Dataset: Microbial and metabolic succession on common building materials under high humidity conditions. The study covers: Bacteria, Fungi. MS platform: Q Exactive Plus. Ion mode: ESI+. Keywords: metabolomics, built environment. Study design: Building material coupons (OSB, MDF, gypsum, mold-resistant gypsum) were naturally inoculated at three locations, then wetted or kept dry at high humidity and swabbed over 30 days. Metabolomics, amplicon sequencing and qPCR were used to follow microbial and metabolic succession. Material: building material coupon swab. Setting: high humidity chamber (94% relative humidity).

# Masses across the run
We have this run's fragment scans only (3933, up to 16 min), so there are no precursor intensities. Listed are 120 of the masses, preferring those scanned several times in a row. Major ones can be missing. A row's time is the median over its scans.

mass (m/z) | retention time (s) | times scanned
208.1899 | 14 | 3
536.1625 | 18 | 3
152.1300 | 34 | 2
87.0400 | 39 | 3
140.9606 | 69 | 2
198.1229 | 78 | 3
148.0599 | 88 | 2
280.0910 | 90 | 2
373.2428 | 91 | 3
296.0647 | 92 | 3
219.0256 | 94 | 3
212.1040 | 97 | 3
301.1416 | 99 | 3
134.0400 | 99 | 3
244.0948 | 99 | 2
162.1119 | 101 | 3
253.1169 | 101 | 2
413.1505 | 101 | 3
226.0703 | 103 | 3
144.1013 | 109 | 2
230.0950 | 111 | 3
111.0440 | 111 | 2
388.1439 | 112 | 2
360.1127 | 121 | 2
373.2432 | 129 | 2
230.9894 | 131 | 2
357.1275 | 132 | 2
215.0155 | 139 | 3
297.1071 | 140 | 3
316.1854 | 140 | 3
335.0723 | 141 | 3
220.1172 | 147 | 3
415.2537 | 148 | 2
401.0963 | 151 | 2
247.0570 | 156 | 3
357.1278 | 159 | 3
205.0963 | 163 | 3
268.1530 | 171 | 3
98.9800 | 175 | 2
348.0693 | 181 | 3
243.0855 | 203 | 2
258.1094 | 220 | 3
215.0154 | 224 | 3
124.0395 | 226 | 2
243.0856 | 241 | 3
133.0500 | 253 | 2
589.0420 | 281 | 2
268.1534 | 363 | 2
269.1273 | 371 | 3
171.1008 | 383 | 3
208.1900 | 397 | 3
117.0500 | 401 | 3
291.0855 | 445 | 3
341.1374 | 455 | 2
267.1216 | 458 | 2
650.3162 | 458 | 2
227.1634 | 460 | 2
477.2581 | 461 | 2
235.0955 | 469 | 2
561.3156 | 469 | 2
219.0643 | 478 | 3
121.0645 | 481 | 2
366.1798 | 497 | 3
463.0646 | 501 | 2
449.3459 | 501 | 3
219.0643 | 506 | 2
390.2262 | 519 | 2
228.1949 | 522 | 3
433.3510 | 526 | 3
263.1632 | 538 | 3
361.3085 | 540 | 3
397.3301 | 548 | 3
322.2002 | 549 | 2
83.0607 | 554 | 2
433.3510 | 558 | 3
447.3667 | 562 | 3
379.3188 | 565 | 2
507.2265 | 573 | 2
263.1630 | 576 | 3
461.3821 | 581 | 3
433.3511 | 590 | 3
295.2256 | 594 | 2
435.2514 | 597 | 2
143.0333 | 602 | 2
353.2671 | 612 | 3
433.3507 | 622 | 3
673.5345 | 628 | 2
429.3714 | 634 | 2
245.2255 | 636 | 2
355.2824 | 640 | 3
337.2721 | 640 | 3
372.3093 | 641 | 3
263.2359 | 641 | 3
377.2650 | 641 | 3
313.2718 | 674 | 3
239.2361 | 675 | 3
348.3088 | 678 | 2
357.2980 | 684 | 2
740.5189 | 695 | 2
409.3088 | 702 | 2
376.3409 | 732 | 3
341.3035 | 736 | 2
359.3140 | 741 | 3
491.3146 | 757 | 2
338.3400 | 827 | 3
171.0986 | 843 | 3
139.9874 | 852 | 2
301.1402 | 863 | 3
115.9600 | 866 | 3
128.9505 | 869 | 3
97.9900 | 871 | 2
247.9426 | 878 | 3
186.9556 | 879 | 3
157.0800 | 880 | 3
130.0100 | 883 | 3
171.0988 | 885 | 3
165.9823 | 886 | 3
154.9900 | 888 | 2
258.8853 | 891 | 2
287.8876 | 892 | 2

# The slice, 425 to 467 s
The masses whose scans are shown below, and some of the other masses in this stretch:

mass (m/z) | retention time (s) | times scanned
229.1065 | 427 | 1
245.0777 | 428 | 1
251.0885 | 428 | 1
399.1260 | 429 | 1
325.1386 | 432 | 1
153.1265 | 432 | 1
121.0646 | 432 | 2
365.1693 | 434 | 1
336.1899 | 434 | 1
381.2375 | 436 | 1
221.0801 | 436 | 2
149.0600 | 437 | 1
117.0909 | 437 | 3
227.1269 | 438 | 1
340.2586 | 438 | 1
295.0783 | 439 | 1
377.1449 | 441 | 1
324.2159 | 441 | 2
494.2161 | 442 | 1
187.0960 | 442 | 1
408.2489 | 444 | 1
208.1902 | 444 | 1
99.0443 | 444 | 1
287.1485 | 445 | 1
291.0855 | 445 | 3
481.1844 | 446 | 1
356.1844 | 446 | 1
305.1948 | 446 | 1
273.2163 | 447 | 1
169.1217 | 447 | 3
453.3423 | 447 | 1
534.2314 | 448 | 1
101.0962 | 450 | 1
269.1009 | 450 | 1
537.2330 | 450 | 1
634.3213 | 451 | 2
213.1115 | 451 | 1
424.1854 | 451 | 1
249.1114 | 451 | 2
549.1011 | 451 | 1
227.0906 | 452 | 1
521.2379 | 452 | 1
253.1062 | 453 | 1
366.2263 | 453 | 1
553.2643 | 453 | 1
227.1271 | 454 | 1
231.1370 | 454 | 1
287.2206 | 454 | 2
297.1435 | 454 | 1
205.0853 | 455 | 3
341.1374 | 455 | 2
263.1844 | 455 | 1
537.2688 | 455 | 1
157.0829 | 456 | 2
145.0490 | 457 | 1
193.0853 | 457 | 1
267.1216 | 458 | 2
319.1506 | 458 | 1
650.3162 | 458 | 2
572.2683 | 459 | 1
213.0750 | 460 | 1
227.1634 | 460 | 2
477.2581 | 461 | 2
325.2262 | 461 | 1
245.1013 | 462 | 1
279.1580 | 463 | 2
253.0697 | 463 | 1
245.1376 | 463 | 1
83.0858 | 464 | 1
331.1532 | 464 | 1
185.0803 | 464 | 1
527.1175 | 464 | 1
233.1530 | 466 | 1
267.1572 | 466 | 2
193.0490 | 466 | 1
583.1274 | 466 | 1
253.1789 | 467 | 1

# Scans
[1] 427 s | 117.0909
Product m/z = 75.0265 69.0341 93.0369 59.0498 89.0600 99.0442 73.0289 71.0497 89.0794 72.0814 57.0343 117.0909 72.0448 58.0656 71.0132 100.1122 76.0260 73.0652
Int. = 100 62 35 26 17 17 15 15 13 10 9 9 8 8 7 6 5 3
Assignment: Precursor loses C2H4 to 89.0600, C2H6O to 71.0497. Ion C6H13O2+, likely [M+H]+ of C6H12O2; structure open. Much of the strong signal is not assigned to this ion.

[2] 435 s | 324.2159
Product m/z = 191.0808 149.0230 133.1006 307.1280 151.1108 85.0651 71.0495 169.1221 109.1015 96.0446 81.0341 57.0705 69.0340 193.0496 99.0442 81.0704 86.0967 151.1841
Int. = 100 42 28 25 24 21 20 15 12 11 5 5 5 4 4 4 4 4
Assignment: Best ion formula, uncertain: C18H30NO4+.

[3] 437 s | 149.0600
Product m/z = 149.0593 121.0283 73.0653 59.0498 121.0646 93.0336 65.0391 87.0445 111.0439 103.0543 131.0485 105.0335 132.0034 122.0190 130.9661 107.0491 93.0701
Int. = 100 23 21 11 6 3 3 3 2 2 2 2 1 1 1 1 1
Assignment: Assigned ions: 121.0646 C8H9O+, 121.0283 C7H5O2+. Composition C9H9O2+; not identified further.

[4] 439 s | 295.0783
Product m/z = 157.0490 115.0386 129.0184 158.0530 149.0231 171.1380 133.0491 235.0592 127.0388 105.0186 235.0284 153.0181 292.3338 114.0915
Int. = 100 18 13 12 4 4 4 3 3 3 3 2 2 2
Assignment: Best ion formula, uncertain: C14H15O7+.

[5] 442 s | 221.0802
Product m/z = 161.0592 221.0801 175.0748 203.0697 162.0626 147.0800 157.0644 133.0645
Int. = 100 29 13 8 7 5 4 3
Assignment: Composition C12H13O4+; not identified further.

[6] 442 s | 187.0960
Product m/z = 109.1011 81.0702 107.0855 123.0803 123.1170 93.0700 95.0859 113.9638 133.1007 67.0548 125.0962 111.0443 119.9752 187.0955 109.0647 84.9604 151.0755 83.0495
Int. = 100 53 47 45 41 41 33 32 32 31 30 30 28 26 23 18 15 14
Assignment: Composition C9H15O4+; not identified further.

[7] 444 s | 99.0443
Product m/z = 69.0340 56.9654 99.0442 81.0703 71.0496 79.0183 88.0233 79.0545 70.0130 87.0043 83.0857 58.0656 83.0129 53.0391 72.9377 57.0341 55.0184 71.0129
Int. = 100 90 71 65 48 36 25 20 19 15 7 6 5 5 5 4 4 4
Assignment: Precursor loses CO to 71.0496, CH2O to 69.0340. Best ion formula, uncertain: C5H7O2+.

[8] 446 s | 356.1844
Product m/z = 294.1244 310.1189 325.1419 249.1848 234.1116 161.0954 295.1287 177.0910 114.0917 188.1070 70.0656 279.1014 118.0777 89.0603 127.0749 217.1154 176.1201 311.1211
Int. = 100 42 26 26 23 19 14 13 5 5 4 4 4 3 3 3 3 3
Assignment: Level 3: C21H25NO4 | [M+H]+ | Glaucine or isomer | COc1cc2c(cc1OC)-c1c(OC)c(OC)cc3c1C(C2)N(C)CC3

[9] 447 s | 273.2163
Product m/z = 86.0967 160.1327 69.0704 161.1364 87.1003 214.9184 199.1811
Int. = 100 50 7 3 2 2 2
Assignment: Ion C14H29N2O3+, likely [M+H]+ of C14H28N2O3; structure open. Class: Carboxylic acids and derivatives.

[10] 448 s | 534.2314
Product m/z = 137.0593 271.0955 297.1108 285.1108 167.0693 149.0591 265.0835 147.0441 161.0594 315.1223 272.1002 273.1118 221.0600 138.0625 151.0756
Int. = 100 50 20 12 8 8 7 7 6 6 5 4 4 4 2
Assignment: Ion C27H36NO10+, likely [M+NH4]+ of C27H32O10; structure open. Class: Dibenzylbutane lignans.
Chance of each structure for C27H32O10 [M+NH4]+:
  COc1cc(C(O)C(CO)Oc2ccc(C(O)C(CO)c3ccc(O)c(OC)c3)cc2OC)ccc1O 0.44
  COc1cc(C(O)C(CO)Oc2ccc(C(O)C(CO)Oc3ccccc3OC)cc2OC)ccc1O 0.06
  none of these 0.50

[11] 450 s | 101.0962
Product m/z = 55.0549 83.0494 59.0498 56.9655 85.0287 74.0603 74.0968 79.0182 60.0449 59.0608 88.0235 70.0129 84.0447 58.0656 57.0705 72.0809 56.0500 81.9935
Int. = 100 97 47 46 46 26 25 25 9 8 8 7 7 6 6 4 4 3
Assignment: Precursor loses C3H6 to 59.0498, C2H6O to 55.0549. Best ion formula, uncertain: C6H13O+. This scan alone may not settle the call.

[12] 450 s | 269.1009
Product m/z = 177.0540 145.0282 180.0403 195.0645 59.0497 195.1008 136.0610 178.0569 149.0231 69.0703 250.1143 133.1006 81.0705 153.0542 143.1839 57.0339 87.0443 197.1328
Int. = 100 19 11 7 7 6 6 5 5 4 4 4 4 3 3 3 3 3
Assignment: Ion C13H17O6+, likely [M+H]+ of C13H16O6; structure open. Class: Cinnamic acids and derivatives.
Chance of each structure for C13H16O6 [M+H]+:
  COc1cc(C=CC(=O)O)ccc1OCC(O)CO 0.23
  1-feruloyl-glycerol, COc1cc(C=CC(=O)OCC(O)CO)ccc1O 0.16
  none of these 0.61

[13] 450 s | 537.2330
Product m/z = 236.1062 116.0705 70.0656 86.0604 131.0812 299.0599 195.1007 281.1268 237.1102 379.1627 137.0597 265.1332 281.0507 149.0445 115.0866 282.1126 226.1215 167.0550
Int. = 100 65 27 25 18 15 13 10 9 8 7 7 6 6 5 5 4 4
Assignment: Best ion formula, uncertain: C23H38NO13+. The selected precursor is its M+1 isotope peak.

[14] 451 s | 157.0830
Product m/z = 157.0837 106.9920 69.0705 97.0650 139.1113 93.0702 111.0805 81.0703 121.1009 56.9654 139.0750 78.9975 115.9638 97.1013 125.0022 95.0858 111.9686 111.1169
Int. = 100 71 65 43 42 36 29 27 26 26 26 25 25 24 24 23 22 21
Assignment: Best ion formula, uncertain: C6H14NaO3+. This scan alone may not settle the call. Much of the strong signal is not assigned to this ion.

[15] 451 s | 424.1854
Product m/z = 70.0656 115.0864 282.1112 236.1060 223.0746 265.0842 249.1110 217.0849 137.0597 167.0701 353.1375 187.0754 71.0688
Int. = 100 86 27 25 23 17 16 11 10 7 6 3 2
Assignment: Best ion formula, uncertain: C23H26N3O5+.

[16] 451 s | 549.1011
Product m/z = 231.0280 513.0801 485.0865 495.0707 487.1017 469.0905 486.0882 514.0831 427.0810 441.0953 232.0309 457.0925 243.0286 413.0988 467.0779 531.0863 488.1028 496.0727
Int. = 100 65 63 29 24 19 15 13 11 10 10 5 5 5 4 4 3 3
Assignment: Ion C28H21O12+, likely [M+H]+ of C28H20O12; structure open.

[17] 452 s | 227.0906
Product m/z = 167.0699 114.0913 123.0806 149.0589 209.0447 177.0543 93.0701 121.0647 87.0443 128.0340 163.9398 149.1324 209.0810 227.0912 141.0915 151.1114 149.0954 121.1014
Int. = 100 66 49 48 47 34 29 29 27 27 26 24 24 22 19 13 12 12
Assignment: Ion C11H15O5+, likely [M+H]+ of C11H14O5; structure open.

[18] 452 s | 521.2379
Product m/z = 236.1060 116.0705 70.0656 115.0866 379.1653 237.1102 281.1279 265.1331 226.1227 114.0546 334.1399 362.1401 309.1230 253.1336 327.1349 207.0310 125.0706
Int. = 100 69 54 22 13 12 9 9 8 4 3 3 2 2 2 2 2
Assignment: By mass alone: 116.0705 C5H10NO2+, 115.0866 C5H11N2O+, 70.0656 C4H8N+. Commonly read as 70.0656 (proline immonium), though other structures fit.

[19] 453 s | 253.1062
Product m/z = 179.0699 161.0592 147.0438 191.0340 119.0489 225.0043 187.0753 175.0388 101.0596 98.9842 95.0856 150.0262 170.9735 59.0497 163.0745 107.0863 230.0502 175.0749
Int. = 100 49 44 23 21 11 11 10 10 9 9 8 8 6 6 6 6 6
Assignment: Composition C13H17O5+; not identified further.
Chance of each structure for C13H16O5 [M+H]+:
  COc1cc(C=CC=O)ccc1OC(CO)CO 0.27
  none of these 0.73

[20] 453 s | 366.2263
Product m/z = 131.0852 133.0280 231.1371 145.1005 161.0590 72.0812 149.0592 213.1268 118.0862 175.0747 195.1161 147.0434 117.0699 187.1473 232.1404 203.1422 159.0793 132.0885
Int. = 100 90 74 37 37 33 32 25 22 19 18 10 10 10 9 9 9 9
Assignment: Assigned ions: 231.1371 C15H19O2+, 161.0590 C10H9O2+, 145.1005 C11H13+, 133.0280 C8H5O2+, 131.0852 C10H11+, 72.0812 C4H10N+. Ion C20H32NO5+, likely [M+H]+ of C20H31NO5; structure open.

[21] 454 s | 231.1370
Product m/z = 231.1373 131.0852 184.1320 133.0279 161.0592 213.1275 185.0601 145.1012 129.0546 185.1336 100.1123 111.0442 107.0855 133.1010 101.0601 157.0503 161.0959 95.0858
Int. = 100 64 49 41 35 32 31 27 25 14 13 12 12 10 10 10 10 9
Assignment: Composition C15H19O2+; not identified further.

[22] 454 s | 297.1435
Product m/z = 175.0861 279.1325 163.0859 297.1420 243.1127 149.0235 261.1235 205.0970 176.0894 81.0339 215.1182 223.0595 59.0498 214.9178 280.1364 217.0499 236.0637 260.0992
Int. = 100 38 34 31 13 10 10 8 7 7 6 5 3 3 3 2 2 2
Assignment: Fragments: 279.1325 C14H19N2O4+, 175.0861 C10H11N2O+, 163.0859 C9H11N2O+. Ion C14H21N2O5+, likely [M+H]+ of C14H20N2O5; structure open. Class: Benzimidazoles.
Chance of each structure for C14H20N2O5 [M+H]+:
  Cc1cc2[nH]c(=O)n(CC(O)C(O)C(O)CO)c2cc1C (in silico) 0.16
  none of these 0.84

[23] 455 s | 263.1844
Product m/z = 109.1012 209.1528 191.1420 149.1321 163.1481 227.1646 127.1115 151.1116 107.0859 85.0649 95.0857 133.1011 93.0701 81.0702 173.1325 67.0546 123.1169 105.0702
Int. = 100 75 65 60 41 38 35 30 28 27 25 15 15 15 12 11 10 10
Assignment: Ion C13H27O5+, likely [M+H]+ of C13H26O5; structure open.

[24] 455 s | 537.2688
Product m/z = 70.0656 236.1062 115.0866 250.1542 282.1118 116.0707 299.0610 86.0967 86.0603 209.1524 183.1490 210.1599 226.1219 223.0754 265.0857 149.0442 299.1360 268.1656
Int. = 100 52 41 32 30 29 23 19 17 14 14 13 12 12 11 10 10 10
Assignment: Ion C29H37N4O6+, likely [M+H]+ of C29H36N4O6; structure open.

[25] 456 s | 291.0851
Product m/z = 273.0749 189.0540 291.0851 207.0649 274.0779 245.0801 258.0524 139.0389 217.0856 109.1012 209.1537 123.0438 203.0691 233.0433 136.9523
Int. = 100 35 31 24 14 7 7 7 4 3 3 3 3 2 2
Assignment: Fragments: 273.0749 C15H13O5+, 207.0649 C11H11O4+, 189.0540 C11H9O3+. Ion C15H15O6+, likely [M+H]+ of C15H14O6; structure open.

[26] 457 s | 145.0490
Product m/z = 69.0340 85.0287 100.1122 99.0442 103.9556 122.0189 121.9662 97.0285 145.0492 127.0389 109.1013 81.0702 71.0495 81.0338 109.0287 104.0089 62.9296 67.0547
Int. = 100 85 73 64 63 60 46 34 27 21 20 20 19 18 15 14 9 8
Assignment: Assigned ions: 99.0442 C5H7O2+, 85.0287 C4H5O2+, 69.0340 C4H5O+. Composition C6H9O4+; not identified further.

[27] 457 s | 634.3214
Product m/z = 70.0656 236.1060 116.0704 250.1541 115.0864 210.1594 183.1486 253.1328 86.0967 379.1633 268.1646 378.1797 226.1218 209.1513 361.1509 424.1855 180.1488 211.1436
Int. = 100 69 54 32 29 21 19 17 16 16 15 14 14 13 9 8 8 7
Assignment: Best ion formula, uncertain: C34H44N5O7+.

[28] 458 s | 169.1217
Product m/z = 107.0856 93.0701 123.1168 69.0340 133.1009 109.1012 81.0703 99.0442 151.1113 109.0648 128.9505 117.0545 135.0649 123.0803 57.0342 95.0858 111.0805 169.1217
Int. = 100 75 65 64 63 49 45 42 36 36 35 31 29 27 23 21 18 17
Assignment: Composition C10H17O2+; not identified further.

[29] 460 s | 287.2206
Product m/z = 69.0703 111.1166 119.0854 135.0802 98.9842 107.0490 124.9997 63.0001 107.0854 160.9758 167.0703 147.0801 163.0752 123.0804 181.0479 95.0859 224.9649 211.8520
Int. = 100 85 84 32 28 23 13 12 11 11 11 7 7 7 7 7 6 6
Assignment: [M+H]+ of C16H30O4: 2,2,4-Trimethyl-1,3-pentadienol diisobutyrate, CC(C)C(=O)OCC(C)(C)C(OC(=O)C(C)C)C(C)C. Class: Carboxylic acids and derivatives.
Chance of each structure for C16H30O4 [M+H]+:
  2,2,4-Trimethyl-1,3-pentadienol diisobutyrate, CC(C)C(=O)OCC(C)(C)C(OC(=O)C(C)C)C(C)C 0.92
  none of these 0.08

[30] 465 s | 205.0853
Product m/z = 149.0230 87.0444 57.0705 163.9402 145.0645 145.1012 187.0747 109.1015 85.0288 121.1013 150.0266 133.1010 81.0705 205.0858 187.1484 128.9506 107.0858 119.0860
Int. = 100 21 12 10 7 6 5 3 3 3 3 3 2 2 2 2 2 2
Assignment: Peaks explained: 149.0230 C8H5O3+, 87.0444 C4H7O2+, 57.0705 C4H9+. Composition C12H13O3+; not identified further.

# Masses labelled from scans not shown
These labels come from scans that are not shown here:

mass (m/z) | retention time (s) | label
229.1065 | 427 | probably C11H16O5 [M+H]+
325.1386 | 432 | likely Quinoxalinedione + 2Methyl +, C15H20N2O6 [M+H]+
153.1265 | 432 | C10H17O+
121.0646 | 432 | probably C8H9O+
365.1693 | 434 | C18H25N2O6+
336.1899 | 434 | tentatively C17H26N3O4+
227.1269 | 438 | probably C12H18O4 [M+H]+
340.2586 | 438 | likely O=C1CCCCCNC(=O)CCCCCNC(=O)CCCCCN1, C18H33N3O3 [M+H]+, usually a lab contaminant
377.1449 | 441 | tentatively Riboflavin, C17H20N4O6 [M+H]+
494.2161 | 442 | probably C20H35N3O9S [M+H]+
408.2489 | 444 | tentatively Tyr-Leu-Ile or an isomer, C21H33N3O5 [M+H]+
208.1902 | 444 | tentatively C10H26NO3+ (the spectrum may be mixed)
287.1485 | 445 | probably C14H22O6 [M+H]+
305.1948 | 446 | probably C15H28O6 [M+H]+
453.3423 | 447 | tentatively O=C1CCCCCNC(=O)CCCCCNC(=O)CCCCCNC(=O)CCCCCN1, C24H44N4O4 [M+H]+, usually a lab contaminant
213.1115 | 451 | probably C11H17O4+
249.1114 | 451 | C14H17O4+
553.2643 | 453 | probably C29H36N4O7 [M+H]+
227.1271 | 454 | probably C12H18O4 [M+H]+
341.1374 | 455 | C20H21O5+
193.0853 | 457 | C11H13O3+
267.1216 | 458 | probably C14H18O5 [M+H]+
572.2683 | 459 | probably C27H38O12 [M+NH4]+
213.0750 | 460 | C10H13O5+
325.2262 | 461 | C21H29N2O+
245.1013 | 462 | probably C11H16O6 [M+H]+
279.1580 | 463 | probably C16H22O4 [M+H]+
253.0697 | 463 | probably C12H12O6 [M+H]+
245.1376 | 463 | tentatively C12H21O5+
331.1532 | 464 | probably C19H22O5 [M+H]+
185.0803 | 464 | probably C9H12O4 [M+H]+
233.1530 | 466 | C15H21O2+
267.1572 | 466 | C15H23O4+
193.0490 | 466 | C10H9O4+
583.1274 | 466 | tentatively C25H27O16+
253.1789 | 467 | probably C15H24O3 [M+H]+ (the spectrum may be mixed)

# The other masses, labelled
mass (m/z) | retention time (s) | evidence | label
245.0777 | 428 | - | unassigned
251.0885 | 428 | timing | probably [M+Na]+ of the molecule that gives 229.1065 (C11H16O5)
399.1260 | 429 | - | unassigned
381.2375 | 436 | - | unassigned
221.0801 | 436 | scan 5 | C12H13O4+
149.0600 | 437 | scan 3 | C9H9O2+
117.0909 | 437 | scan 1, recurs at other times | probably C6H12O2 [M+H]+ (the spectrum may be mixed) (perhaps background, or a peak's tail)
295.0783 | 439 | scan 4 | tentatively C14H15O7+
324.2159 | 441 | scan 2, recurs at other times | tentatively C18H30NO4+ (perhaps background, or a peak's tail)
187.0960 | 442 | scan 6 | C9H15O4+
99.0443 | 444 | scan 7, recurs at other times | tentatively C5H7O2+ (perhaps background, or a peak's tail)
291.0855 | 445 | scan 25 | probably C15H14O6 [M+H]+
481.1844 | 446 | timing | probably [M+H-2H2O]+ of the molecule that gives 534.2314 (C27H32O10)
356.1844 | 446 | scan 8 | tentatively Glaucine or an isomer, C21H25NO4 [M+H]+
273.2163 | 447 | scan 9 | probably C14H28N2O3 [M+H]+
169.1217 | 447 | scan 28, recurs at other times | C10H17O2+ (perhaps background, or a peak's tail)
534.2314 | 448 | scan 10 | probably C27H32O10 [M+NH4]+
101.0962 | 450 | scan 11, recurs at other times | tentatively C6H13O+ (perhaps background, or a peak's tail)
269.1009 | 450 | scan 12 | probably C13H16O6 [M+H]+
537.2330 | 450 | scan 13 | perhaps an isotope peak of C23H38NO13+
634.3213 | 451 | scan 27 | tentatively C34H44N5O7+
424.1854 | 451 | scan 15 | tentatively C23H26N3O5+
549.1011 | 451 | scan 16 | probably C28H20O12 [M+H]+
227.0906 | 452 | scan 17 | probably C11H14O5 [M+H]+
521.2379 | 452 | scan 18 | unassigned
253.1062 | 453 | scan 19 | C13H17O5+
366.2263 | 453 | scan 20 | probably C20H31NO5 [M+H]+
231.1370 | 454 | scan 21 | C15H19O2+
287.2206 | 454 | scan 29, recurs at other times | 2,2,4-Trimethyl-1,3-pentadienol diisobutyrate, C16H30O4 [M+H]+, usually a lab contaminant (perhaps background, or a peak's tail)
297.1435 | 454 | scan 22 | probably C14H20N2O5 [M+H]+
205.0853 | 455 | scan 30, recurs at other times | C12H13O3+ (perhaps background, or a peak's tail)
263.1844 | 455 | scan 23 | probably C13H26O5 [M+H]+
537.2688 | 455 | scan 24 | probably C29H36N4O6 [M+H]+
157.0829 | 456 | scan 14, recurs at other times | tentatively C6H14NaO3+ (the spectrum may be mixed) (perhaps background, or a peak's tail)
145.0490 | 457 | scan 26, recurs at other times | C6H9O4+ (perhaps background, or a peak's tail)
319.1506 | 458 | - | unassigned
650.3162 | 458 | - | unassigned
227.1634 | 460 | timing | probably [M+H-2H2O]+ of the molecule that gives 263.1844 (C13H26O5)
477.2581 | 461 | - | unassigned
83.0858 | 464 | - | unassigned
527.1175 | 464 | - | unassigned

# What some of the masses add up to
- At 427 s, 2 masses probably come from one molecule, C11H16O5: 229.1065 [M+H]+ and 251.0885 [M+Na]+.
- At 448 s, 2 masses probably come from one molecule, C27H32O10: 534.2314 [M+NH4]+ and 481.1844 [M+H-2H2O]+.
- At 455 s, 2 masses probably come from one molecule, C13H26O5: 263.1844 [M+H]+ and 227.1634 [M+H-2H2O]+.